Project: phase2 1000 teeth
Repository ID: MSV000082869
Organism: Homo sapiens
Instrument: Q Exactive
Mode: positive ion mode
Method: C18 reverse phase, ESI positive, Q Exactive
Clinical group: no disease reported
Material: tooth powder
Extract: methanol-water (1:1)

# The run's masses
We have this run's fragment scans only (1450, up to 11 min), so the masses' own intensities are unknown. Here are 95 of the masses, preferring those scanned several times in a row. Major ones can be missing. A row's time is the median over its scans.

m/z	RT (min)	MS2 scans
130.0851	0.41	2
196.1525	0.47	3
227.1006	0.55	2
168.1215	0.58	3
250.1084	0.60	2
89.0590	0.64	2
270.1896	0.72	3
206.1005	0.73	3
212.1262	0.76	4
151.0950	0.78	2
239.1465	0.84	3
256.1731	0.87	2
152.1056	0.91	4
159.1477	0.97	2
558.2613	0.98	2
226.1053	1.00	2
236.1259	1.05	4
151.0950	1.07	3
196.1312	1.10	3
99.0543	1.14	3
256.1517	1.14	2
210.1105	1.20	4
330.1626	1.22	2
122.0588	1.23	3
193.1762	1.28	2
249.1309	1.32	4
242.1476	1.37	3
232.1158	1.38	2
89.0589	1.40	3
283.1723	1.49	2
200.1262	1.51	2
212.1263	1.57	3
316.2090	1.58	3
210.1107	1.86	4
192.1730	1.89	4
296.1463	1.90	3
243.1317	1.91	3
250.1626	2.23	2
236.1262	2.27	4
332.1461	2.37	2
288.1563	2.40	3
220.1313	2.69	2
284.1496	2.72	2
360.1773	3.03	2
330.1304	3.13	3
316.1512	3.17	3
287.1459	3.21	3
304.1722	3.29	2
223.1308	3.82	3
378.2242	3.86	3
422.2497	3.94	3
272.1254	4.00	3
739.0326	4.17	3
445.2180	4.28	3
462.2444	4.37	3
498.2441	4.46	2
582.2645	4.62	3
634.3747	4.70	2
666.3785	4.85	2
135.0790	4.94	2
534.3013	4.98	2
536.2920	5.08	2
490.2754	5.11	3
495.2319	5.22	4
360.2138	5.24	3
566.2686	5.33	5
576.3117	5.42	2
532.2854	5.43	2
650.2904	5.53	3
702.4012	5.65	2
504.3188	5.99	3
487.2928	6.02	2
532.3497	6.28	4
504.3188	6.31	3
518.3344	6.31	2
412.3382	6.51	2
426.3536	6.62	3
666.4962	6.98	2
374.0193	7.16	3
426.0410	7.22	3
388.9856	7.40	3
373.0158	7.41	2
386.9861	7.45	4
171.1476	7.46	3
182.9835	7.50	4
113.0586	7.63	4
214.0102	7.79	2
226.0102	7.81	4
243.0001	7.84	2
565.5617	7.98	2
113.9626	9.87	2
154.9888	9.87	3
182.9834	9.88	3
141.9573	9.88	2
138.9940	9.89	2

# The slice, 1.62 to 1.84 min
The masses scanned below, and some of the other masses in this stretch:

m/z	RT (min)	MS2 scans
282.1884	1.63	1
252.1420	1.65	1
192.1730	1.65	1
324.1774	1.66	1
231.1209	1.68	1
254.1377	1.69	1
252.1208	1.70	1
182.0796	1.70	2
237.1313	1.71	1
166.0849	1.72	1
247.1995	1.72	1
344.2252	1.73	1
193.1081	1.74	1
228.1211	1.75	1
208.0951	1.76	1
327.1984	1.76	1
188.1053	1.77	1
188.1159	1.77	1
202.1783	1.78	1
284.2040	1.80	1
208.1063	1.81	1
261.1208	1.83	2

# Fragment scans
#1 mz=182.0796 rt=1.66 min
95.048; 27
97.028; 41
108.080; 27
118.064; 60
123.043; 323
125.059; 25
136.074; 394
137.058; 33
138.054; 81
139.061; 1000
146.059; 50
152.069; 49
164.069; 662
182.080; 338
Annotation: Likely formula C9H11NO3 ([M+H]+, ion C9H12NO3+). Confidence 0.93.

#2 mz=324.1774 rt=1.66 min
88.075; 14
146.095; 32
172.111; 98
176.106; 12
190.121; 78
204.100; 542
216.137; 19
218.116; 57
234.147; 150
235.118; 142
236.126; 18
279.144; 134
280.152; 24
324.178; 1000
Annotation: Best ion formula, uncertain: C17H26NO5+. Confidence 0.71.

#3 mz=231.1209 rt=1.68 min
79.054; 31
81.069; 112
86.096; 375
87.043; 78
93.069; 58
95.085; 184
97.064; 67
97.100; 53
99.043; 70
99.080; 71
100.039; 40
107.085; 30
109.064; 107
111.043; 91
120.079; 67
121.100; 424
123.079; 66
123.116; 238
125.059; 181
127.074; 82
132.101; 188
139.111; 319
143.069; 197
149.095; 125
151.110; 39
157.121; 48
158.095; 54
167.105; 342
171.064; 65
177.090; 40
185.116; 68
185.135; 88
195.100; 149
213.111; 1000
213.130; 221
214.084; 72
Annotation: Losses from the precursor: H2O to 213.111, 2 H2O to 195.100, CH2O2 + H2O to 167.105. Small ions: 143.069 C7H11O3+, 139.111 C9H15O+, 123.116 C9H15+, 121.100 C9H13+, 86.096 C5H12N+. Possible markers: 86.096 (leucine or isoleucine immonium). Formula: undetermined. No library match.

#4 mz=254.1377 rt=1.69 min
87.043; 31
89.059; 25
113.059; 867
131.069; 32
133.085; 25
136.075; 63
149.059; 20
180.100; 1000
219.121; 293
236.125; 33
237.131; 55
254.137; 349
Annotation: Small ions: 136.075 C8H10NO+, 113.059 C6H9O2+. Formula: undetermined. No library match.

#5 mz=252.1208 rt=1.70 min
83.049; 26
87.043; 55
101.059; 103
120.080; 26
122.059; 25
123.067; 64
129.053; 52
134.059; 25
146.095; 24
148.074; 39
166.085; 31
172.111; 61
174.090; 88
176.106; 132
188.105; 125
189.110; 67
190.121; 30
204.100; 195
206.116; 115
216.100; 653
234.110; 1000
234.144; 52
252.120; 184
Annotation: Likely formula C13H17NO4 ([M+H]+, ion C13H18NO4+). Confidence 0.94.

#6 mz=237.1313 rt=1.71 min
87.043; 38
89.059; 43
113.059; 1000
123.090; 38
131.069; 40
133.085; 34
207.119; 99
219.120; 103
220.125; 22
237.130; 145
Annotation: Likely formula C10H20O6 ([M+H]+, ion C10H21O6+). Confidence 0.91.

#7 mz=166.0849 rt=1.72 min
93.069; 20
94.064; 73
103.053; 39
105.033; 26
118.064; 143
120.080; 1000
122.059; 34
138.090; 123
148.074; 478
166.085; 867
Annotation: Composition C9H12NO2+; not identified further. Confidence 1.00.

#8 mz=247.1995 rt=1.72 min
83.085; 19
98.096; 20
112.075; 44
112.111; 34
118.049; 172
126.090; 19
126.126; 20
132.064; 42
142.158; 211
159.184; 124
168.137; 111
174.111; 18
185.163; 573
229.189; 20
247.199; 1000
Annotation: Likely formula C12H26N2O3 ([M+H]+, ion C12H27N2O3+). Confidence 0.86. Likely class: Carboxylic acids and derivatives.
Structure candidates for C12H26N2O3 [M+H]+, most likely first:
- NCCCCCCCCCNC(=O)OCCO (in silico) 0.13
- something else 0.87

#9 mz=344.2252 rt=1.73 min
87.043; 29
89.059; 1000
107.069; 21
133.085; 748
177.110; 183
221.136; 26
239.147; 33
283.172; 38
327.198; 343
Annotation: Best structure, with high confidence: heptaethylene glycol, OCCOCCOCCOCCOCCOCCOCCO (C14H30O8, [M+NH4]+). Confidence 0.96. Likely class: Organooxygen compounds.
Structure candidates for C14H30O8 [M+NH4]+, most likely first:
- heptaethylene glycol, OCCOCCOCCOCCOCCOCCOCCO 0.96
- something else 0.04

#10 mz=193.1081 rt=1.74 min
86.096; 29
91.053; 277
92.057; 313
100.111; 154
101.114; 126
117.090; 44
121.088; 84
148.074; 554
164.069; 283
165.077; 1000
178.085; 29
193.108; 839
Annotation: Losses from the precursor: C2H4 to 165.077. Small ions: 100.111 C6H14N+. Formula: undetermined. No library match.

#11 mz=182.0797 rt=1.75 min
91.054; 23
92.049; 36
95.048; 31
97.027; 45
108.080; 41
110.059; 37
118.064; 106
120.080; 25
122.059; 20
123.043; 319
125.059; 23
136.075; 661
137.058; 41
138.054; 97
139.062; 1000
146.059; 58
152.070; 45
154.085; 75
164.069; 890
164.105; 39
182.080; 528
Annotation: Likely formula C9H11NO3 ([M+H]+, ion C9H12NO3+). Confidence 0.94.

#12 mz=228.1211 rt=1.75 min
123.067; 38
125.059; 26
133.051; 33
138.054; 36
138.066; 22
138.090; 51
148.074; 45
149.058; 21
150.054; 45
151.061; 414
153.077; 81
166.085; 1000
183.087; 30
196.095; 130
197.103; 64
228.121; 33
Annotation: Losses from the precursor: CH4O to 196.095. Best ion formula, uncertain: C11H18NO4+. Confidence 0.84.

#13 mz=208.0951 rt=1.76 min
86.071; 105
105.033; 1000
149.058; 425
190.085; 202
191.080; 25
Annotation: Likely formula C11H13NO3 ([M+H]+, ion C11H14NO3+). Confidence 0.94.

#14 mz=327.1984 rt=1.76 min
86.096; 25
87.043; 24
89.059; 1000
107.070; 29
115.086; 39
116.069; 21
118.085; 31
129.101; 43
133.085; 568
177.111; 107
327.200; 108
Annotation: Elutes with scan 9, and together they fit one molecule, C14H30O8, as [M+NH4]+ there and [M+H]+ here. Best structure, with high confidence: heptaethylene glycol, OCCOCCOCCOCCOCCOCCOCCO (C14H30O8, [M+H]+). Confidence 0.97.
Structure candidates for C14H30O8 [M+H]+, most likely first:
- heptaethylene glycol, OCCOCCOCCOCCOCCOCCOCCO 0.97
- something else 0.03

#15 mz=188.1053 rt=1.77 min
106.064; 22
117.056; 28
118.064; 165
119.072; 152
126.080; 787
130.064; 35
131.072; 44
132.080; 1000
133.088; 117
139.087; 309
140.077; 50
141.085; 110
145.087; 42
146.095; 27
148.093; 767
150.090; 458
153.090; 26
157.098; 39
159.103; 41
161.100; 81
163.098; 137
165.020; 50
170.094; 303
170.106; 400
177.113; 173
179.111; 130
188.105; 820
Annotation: Losses from the precursor: H2O to 170.094. Composition C12H14NO+; not identified further.

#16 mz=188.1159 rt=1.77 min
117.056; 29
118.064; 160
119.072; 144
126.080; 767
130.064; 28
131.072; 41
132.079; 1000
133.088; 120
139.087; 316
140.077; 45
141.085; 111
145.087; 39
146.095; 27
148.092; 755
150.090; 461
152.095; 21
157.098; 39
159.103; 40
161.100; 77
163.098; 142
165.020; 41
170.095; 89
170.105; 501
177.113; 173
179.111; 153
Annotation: Best ion formula, uncertain: C11H14N3+. Much of the strong signal is not assigned to this ion.

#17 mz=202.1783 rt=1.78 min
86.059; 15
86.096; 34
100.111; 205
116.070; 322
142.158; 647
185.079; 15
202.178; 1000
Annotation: Likely formula C11H23NO2 ([M+H]+, ion C11H24NO2+). Confidence 0.95.

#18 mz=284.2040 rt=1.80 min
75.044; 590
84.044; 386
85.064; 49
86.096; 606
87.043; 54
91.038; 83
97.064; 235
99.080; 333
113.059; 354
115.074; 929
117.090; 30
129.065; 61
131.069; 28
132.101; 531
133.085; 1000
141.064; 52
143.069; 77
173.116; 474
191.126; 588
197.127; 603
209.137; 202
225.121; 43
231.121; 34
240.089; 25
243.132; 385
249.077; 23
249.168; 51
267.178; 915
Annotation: Composition C12H30NO6+; not identified further. Confidence 1.00.

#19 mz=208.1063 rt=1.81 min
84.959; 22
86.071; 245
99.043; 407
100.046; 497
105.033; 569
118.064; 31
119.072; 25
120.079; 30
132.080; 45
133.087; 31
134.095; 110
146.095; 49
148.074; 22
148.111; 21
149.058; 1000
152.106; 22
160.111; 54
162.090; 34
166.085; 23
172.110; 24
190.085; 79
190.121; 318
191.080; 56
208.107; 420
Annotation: Likely formula C10H13N3O2 ([M+H]+, ion C10H14N3O2+). Confidence 0.95.
Structure candidates for C10H13N3O2 [M+H]+, most likely first:
- 2-(diaminomethylideneamino)ethyl benzoate, N=C(N)NCCOC(=O)c1ccccc1 0.42
- something else 0.58

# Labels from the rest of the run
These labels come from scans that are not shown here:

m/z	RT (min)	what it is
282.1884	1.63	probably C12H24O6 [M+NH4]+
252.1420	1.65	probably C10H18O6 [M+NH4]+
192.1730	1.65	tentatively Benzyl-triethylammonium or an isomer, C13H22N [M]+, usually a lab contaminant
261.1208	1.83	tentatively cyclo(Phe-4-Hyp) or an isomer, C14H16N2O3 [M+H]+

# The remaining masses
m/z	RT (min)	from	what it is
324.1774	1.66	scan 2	tentatively C17H26NO5+
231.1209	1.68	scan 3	unlabelled
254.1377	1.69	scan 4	unlabelled
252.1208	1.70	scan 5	probably C13H17NO4 [M+H]+
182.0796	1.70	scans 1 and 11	probably C9H11NO3 [M+H]+
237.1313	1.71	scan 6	probably C10H20O6 [M+H]+
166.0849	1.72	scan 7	C9H12NO2+
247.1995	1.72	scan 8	probably C12H26N2O3 [M+H]+
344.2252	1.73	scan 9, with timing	probably [M+NH4]+ of the molecule that gives 327.1984 (heptaethylene glycol), usually a lab contaminant
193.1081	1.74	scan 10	unlabelled
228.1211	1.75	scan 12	tentatively C11H18NO4+
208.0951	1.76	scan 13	probably C11H13NO3 [M+H]+
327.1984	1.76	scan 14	heptaethylene glycol, C14H30O8 [M+H]+, usually a lab contaminant
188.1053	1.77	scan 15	probably C12H14NO+
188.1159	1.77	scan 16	tentatively C11H14N3+ (the spectrum may be mixed)
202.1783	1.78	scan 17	probably C11H23NO2 [M+H]+
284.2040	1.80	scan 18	C12H30NO6+
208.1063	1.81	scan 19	probably C10H13N3O2 [M+H]+

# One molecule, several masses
- At 1.76 min, 2 masses probably come from one molecule, heptaethylene glycol (C14H30O8), usually a lab contaminant: 327.1984 [M+H]+ and 344.2252 [M+NH4]+.